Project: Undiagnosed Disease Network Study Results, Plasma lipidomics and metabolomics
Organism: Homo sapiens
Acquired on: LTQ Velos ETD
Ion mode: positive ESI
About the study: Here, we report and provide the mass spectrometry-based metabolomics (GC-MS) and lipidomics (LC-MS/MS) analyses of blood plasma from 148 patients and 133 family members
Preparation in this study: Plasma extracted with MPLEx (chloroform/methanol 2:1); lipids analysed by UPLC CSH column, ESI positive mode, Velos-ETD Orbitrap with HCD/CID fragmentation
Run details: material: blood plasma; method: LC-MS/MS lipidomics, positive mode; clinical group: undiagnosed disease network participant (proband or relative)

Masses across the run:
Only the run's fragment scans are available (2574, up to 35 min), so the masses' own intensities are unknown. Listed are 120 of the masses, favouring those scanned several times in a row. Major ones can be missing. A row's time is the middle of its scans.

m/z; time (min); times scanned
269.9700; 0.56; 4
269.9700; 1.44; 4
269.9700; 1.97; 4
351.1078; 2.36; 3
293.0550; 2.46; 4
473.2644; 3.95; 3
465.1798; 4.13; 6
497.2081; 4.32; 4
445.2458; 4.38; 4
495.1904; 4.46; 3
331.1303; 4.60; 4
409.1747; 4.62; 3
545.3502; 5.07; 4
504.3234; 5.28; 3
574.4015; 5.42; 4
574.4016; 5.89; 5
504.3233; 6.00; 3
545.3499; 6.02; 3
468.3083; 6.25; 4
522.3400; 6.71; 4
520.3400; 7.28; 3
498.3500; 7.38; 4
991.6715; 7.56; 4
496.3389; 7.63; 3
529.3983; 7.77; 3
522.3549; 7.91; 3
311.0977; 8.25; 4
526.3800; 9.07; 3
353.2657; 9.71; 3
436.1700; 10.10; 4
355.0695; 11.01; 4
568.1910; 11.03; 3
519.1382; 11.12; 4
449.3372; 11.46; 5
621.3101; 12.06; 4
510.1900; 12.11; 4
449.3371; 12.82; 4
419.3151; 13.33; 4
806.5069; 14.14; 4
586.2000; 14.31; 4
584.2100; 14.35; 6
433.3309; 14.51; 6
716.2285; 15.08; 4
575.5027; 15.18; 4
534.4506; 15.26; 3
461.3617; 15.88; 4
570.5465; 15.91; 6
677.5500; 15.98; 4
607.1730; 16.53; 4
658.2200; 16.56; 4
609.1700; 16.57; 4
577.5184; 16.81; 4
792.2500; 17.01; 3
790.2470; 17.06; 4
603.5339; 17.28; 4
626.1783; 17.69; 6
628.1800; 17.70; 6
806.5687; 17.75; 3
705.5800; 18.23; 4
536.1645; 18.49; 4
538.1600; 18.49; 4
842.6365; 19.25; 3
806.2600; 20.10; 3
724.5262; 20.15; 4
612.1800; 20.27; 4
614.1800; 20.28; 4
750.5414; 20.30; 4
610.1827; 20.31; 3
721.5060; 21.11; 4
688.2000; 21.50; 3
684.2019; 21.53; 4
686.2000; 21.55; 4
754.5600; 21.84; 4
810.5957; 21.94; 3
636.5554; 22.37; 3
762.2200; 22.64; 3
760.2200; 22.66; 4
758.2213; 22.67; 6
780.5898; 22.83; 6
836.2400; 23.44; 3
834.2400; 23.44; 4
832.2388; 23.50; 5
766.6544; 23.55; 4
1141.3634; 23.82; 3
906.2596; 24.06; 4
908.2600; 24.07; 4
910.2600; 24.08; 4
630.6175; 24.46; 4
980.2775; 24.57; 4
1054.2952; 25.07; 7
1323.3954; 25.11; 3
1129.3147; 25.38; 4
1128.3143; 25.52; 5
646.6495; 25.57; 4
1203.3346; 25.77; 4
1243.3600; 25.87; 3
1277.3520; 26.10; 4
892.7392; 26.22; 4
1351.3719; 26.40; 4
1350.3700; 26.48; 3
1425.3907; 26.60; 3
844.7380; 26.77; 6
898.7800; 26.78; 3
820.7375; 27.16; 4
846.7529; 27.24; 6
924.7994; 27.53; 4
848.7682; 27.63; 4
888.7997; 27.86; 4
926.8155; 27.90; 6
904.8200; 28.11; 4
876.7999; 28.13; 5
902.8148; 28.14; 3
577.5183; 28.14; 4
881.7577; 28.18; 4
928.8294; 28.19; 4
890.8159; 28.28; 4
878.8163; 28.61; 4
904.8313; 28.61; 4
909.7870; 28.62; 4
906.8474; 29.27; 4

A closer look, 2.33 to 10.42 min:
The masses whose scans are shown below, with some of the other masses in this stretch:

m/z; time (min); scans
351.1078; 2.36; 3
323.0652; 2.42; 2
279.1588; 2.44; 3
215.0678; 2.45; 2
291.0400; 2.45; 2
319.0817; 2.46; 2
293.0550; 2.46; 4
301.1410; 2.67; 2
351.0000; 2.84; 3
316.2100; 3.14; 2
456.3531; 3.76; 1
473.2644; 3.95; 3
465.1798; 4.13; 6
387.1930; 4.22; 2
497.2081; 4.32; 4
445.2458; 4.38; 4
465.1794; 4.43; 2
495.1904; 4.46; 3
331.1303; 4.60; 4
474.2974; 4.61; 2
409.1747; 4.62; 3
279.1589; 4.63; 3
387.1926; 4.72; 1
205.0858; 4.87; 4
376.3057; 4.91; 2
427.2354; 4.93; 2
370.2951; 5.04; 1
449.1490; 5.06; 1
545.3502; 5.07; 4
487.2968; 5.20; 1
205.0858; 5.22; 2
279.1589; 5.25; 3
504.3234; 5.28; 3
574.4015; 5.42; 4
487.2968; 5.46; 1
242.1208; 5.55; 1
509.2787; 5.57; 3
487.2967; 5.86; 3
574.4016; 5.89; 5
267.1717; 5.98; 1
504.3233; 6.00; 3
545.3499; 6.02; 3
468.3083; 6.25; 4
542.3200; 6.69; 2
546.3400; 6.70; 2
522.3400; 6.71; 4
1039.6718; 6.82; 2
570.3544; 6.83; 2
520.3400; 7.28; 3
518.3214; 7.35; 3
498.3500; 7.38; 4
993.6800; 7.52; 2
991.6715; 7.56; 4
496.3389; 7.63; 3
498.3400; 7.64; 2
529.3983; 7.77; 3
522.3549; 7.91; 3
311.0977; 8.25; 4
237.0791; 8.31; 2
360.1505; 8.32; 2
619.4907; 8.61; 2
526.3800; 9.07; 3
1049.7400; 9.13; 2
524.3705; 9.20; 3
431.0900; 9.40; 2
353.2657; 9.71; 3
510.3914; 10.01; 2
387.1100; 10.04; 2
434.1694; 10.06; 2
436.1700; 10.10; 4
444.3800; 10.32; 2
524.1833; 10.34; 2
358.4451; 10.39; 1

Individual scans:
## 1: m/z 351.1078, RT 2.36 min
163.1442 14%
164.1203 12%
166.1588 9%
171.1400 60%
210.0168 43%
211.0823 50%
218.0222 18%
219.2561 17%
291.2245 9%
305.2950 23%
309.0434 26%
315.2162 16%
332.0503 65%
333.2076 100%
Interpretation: Small ions: 163.1442 C7H19N2O2+. Formula: undetermined. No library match.

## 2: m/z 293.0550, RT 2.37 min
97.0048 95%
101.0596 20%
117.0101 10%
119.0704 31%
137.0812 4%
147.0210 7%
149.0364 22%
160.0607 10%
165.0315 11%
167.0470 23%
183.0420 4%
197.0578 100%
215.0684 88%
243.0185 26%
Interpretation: Likely inorganic or metal-containing ion. This scan alone may not settle the call. Confidence 0.78.

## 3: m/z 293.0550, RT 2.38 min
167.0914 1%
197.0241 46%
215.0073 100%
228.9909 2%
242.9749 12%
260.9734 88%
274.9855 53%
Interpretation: Likely inorganic or metal-containing ion. This scan alone may not settle the call. Confidence 0.78.

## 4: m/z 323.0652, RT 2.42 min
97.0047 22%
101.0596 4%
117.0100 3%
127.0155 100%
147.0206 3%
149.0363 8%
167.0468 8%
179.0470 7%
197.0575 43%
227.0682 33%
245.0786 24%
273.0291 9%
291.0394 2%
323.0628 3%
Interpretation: Tentative composition C8H21O9P2+. Confidence 0.63.
Fragment ions:
97.0047: CH6O3P+
127.0155: C2H8O4P+
149.0363: C5H10O3P+
167.0468: C5H12O4P+
179.0470: C6H12O4P+
197.0575: C6H14O5P+
227.0682: C7H16O6P+ (loss of CH5O3P)
273.0291: C7H15O7P2+
323.0628: C8H21O9P2+ (precursor)

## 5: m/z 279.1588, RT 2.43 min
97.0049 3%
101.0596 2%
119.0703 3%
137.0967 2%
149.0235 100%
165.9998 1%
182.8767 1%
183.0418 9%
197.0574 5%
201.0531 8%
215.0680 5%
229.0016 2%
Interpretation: Ion C16H23O4+, likely [M+H]+ of C16H22O4; structure open. Confidence 0.88.
Fragment ions:
149.0235: C8H5O3+
Candidates for C16H22O4 [M+H]+, with the chance of each:
Dibutyl phthalate, CCCCOC(=O)c1ccccc1C(=O)OCCCC: 0.23
Diisobutyl phthalate, CC(C)COC(=O)c1ccccc1C(=O)OCC(C)C: 0.10
Octyl hydrogen phthalate, CCCCCCCCOC(=O)c1ccccc1C(=O)O: 0.08
2-Methyl butyl propyl phthalate, CCCOC(=O)c1ccccc1C(=O)OCC(C)CC: 0.03
none of these: 0.56

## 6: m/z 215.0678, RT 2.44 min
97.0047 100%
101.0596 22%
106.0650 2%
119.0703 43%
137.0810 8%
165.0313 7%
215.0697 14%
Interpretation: Tentative composition C6H16O6P+. Confidence 0.68.
Fragment ions:
97.0047: CH6O3P+
101.0596: C5H9O2+
119.0703: C5H11O3+ (loss of CH5O3P)
165.0313: C5H10O4P+
215.0697: C6H16O6P+ (precursor)

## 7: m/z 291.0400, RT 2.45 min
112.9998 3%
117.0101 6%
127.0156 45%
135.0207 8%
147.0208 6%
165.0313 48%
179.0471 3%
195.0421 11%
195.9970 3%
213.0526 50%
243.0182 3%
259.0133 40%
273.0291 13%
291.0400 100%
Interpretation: Likely metal adduct ion. Confidence 0.50.

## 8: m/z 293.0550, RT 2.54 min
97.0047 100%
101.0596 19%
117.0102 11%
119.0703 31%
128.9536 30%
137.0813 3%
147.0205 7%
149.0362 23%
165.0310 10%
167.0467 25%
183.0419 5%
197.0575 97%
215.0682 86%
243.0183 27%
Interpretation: Likely inorganic or metal-containing ion. This scan alone may not settle the call. Confidence 0.78.

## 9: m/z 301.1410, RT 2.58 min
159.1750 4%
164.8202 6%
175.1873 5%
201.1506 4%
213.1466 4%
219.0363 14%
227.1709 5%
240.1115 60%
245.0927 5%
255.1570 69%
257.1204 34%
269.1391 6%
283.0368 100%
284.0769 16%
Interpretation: Tentative composition C16H22NaO4+. Another ion of the same compound would help confirm this. Some main peaks are unassigned, so the spectrum may be mixed.

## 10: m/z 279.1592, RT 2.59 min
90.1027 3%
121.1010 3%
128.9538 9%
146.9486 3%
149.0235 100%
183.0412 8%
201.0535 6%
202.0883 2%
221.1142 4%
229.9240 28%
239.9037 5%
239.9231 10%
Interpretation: Ion C16H23O4+, likely [M+H]+ of C16H22O4; structure open. This scan alone may not settle the call. Confidence 0.80.
Fragment ions:
149.0235: C8H5O3+
Candidates for C16H22O4 [M+H]+, with the chance of each:
Diisobutyl phthalate, CC(C)COC(=O)c1ccccc1C(=O)OCC(C)C: 0.14
Octyl hydrogen phthalate, CCCCCCCCOC(=O)c1ccccc1C(=O)O: 0.05
Dibutyl phthalate, CCCCOC(=O)c1ccccc1C(=O)OCCCC: 0.05
none of these: 0.76

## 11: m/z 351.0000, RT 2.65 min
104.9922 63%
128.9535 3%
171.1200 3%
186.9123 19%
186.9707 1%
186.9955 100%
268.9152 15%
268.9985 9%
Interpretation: Reads as salt cluster ion (C8H12O8Na5+). Confidence 0.88.

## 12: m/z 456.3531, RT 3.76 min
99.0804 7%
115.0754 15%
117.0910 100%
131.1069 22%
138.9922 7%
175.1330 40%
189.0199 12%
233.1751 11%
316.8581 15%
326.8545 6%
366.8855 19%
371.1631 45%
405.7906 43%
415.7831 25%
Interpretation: Small ions: 131.1069 C7H15O2+, 117.0910 C6H13O2+, 115.0754 C6H11O2+, 99.0804 C6H11O+. Formula: undetermined. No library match.

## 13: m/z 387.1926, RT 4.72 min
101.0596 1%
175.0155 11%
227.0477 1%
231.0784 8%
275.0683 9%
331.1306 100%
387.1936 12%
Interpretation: Precursor loses C4H8 to 331.1306. Tentative formulas, best first: C19H32O6P+ 0.63; C24H28NaO3+ 0.10. Assuming C19H32O6P+: fragments: 331.1306 C15H24O6P+, 275.0683 C11H16O6P+, 231.0784 C10H16O4P+, 175.0155 C6H8O4P+. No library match.

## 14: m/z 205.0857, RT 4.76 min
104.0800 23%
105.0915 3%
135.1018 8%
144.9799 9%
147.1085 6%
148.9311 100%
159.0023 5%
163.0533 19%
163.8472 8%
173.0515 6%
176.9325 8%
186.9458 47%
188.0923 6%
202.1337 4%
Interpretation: Tentative composition C12H13O3+. This scan alone may not settle the call. Some main peaks are unassigned, so the spectrum may be mixed.

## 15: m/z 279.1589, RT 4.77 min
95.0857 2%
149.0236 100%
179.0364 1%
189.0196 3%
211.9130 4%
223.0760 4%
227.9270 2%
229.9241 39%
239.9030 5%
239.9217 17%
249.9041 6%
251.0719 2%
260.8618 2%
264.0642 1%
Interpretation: Likely Dibutyl phthalate, CCCCOC(=O)c1ccccc1C(=O)OCCCC or a close isomer (C16H22O4, [M+H]+). Confidence 0.71.
Fragment ions:
149.0236: C8H5O3+

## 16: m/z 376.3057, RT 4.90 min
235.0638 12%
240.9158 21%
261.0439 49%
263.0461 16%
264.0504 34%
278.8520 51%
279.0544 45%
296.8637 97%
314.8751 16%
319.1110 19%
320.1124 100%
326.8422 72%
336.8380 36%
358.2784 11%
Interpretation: Formula: undetermined. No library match.

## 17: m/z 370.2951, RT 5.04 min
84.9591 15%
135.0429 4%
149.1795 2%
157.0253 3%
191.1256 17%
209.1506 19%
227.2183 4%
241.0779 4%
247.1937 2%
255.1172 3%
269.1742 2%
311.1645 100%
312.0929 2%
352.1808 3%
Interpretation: Tentative composition C21H40NO4+. This scan alone may not settle the call. Some main peaks are unassigned, so the spectrum may be mixed.

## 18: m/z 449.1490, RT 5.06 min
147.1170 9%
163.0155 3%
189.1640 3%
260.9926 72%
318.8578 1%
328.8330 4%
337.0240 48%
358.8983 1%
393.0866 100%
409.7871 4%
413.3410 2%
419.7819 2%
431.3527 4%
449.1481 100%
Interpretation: Precursor loses C4H8 to 393.0866. Small ions: 147.1170 C11H15+. Tentative formulas, best first: C19H31O8P2+ 0.16. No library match.

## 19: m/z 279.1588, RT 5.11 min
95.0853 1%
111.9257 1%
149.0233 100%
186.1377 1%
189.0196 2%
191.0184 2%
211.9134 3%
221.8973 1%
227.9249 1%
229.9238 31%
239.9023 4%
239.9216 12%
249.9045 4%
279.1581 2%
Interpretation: [M+H]+ of C16H22O4; a weak lead is Dibutyl phthalate, CCCCOC(=O)c1ccccc1C(=O)OCCCC or something close to it. Confidence 0.70.
Fragment ions:
149.0233: C8H5O3+
279.1581: C16H23O4+ (precursor)

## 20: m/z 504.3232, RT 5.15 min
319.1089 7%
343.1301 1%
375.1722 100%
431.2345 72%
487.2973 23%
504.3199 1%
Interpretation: Tentative composition C29H47NO4P+. Confidence 0.59.
Fragment ions:
319.1089: C17H20O4P+
375.1722: C21H28O4P+
431.2345: C25H36O4P+ (loss of C4H11N)
487.2973: C29H44O4P+ (loss of NH3)
504.3199: C29H47NO4P+ (precursor)
Candidates for C29H43O4P [M+NH4]+, with the chance of each:
CC(C)(C)c1cc2c(c(C(C)(C)C)c1)OP(=O)(O)Oc1c(cc(C(C)(C)C)cc1C(C)(C)C)C2: 0.47
none of these: 0.53

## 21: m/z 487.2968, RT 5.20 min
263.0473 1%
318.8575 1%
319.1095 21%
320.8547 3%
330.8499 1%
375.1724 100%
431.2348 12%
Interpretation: Tentatively CC(C)(C)c1cc2c(c(C(C)(C)C)c1)OP(=O)(O)Oc1c(cc(C(C)(C)C)cc1C(C)(C)C)C2 (C29H43O4P, [M+H]+). Confidence 0.52.
Fragment ions:
319.1095: C17H20O4P+
375.1724: C21H28O4P+
431.2348: C25H36O4P+ (loss of C4H8)
Candidates for C29H43O4P [M+H]+, with the chance of each:
CC(C)(C)c1cc2c(c(C(C)(C)C)c1)OP(=O)(O)Oc1c(cc(C(C)(C)C)cc1C(C)(C)C)C2: 0.52
none of these: 0.48

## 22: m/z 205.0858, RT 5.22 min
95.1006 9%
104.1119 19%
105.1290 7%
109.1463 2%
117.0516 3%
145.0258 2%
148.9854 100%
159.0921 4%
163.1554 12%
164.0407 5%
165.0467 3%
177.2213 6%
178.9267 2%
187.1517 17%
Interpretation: Tentative composition C12H13O3+. This scan alone may not settle the call. Some main peaks are unassigned, so the spectrum may be mixed.

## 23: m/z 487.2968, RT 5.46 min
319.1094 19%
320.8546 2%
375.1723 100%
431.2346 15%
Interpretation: Tentatively CC(C)(C)c1cc2c(c(C(C)(C)C)c1)OP(=O)(O)Oc1c(cc(C(C)(C)C)cc1C(C)(C)C)C2 (C29H43O4P, [M+H]+). Confidence 0.53.
Fragment ions:
319.1094: C17H20O4P+
375.1723: C21H28O4P+
431.2346: C25H36O4P+ (loss of C4H8)
Candidates for C29H43O4P [M+H]+, with the chance of each:
CC(C)(C)c1cc2c(c(C(C)(C)C)c1)OP(=O)(O)Oc1c(cc(C(C)(C)C)cc1C(C)(C)C)C2: 0.53
CC(C)(C)c1ccc2c(C(C)(C)C)c1Cc1c(C(C)(C)C)ccc(c1C(C)(C)C)OP(=O)(O)O2: 0.04
COP1(=O)Oc2c(cc(C(C)(C)C)cc2C(C)(C)C)-c2cc(C(C)(C)C)cc(C(C)(C)C)c2O1: 0.04
CC(C)(C)c1cc2c(c(C(C)(C)C)c1)Cc1c(cc(C(C)(C)C)cc1C(C)(C)C)OP(=O)(O)O2: 0.04
none of these: 0.35

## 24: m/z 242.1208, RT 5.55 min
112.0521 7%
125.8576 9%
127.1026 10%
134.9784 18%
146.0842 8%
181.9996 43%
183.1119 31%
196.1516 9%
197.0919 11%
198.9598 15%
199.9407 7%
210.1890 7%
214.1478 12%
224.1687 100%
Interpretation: Tentative composition C12H20NO2S+. This scan alone may not settle the call. Some main peaks are unassigned, so the spectrum may be mixed.

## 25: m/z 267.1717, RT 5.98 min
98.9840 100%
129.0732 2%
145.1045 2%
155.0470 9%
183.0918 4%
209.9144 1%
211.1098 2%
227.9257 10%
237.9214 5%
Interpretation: Likely Tributyl phosphate, CCCCOP(=O)(OCCCC)OCCCC (C12H27O4P, [M+H]+). Confidence 0.89.
Fragment ions:
98.9840: H4O4P+
155.0470: C4H12O4P+
Candidates for C12H27O4P [M+H]+, with the chance of each:
Tributyl phosphate, CCCCOP(=O)(OCCCC)OCCCC: 0.89
none of these: 0.11

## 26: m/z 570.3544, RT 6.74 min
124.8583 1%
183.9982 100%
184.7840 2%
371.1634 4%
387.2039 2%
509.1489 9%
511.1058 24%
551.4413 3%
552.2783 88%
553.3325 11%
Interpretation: Tentative composition C30H53NO7P+. This scan alone may not settle the call. Some main peaks are unassigned, so the spectrum may be mixed.

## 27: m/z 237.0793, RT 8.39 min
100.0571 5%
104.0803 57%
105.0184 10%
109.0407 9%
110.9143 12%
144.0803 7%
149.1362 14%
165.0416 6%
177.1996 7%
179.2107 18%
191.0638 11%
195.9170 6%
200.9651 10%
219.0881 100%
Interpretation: Small ions: 144.0803 C10H10N+, 105.0184 C3H5O4+. Formula: undetermined. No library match.

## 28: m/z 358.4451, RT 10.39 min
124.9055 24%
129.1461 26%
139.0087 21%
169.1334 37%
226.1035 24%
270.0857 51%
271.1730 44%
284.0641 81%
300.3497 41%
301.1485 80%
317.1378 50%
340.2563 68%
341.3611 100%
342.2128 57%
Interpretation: Formula: undetermined. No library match.

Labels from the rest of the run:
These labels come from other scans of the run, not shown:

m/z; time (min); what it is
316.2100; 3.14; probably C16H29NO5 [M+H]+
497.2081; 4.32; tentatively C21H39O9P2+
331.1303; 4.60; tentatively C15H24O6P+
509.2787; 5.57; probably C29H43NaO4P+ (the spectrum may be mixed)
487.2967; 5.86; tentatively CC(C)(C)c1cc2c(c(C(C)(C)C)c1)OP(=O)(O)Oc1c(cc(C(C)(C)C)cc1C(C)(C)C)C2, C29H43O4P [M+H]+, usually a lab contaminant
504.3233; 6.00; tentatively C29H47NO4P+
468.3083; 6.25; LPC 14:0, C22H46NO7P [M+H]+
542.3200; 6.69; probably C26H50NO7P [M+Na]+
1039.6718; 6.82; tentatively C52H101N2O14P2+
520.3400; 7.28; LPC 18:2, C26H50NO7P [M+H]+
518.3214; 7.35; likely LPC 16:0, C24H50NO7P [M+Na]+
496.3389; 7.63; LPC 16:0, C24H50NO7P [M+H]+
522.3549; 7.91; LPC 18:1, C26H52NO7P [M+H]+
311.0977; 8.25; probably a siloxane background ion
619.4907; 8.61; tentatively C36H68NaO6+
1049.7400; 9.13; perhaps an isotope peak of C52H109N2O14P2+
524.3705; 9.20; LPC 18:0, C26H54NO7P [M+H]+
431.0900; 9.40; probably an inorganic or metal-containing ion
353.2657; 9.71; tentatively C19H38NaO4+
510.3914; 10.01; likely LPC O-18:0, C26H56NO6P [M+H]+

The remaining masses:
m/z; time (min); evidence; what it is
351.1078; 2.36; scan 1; not assigned
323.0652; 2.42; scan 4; tentatively C8H21O9P2+
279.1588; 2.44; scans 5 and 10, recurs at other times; probably C16H22O4 [M+H]+ (perhaps background, or a peak's tail)
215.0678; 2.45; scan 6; tentatively C6H16O6P+
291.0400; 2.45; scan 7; probably a metal adduct ion
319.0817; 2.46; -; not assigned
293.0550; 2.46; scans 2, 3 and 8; probably an inorganic or metal-containing ion
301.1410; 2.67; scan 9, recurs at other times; tentatively C16H22NaO4+ (the spectrum may be mixed) (perhaps background, or a peak's tail)
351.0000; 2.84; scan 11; probably a salt cluster ion
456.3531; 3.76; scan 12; not assigned
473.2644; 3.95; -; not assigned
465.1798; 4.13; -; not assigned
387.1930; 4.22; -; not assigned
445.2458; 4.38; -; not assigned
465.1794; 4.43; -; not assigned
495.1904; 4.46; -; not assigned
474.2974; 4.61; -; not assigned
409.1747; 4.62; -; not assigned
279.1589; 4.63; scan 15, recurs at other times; likely Dibutyl phthalate or an isomer, C16H22O4 [M+H]+, usually a lab contaminant (perhaps background, or a peak's tail)
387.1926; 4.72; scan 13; not assigned
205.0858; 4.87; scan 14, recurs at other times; tentatively C12H13O3+ (the spectrum may be mixed) (perhaps background, or a peak's tail)
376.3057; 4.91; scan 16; not assigned
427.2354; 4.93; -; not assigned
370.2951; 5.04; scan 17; tentatively C21H40NO4+ (the spectrum may be mixed)
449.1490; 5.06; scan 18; not assigned
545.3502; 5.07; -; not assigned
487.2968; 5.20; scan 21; tentatively CC(C)(C)c1cc2c(c(C(C)(C)C)c1)OP(=O)(O)Oc1c(cc(C(C)(C)C)cc1C(C)(C)C)C2, C29H43O4P [M+H]+, usually a lab contaminant
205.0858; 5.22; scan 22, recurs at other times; tentatively C12H13O3+ (the spectrum may be mixed) (perhaps background, or a peak's tail)
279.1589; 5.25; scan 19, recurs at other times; tentatively Dibutyl phthalate or an isomer, C16H22O4 [M+H]+, usually a lab contaminant (perhaps background, or a peak's tail)
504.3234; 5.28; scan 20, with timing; probably [M+NH4]+ of the molecule that gives 487.2968 (C29H43O4P), usually a lab contaminant
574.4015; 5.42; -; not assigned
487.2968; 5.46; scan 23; tentatively CC(C)(C)c1cc2c(c(C(C)(C)C)c1)OP(=O)(O)Oc1c(cc(C(C)(C)C)cc1C(C)(C)C)C2, C29H43O4P [M+H]+, usually a lab contaminant
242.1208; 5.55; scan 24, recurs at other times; tentatively C12H20NO2S+ (the spectrum may be mixed) (perhaps background, or a peak's tail)
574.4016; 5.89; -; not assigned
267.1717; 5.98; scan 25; likely Tributyl phosphate, C12H27O4P [M+H]+, usually a lab contaminant
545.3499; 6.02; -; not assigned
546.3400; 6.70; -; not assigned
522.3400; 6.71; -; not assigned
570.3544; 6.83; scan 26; tentatively C30H53NO7P+ (the spectrum may be mixed)
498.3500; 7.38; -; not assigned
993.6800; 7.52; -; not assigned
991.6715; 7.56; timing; probably [2M+H]+ of the molecule that gives 496.3389 (LPC 16:0)
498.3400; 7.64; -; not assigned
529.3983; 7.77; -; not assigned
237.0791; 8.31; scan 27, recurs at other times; not assigned (perhaps background, or a peak's tail)
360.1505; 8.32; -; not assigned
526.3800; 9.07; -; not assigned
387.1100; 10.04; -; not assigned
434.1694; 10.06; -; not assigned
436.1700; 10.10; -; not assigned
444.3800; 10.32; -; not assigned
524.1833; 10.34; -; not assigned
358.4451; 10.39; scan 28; not assigned

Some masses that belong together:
- At 5.20 min, 2 masses probably come from one molecule, tentatively CC(C)(C)c1cc2c(c(C(C)(C)C)c1)OP(=O)(O)Oc1c(cc(C(C)(C)C)cc1C(C)(C)C)C2 (C29H43O4P), usually a lab contaminant: 487.2968 [M+H]+ and 504.3234 [M+NH4]+.
- At 7.63 min, 2 masses probably come from one molecule, LPC 16:0 (C24H50NO7P): 496.3389 [M+H]+ and 991.6715 [2M+H]+.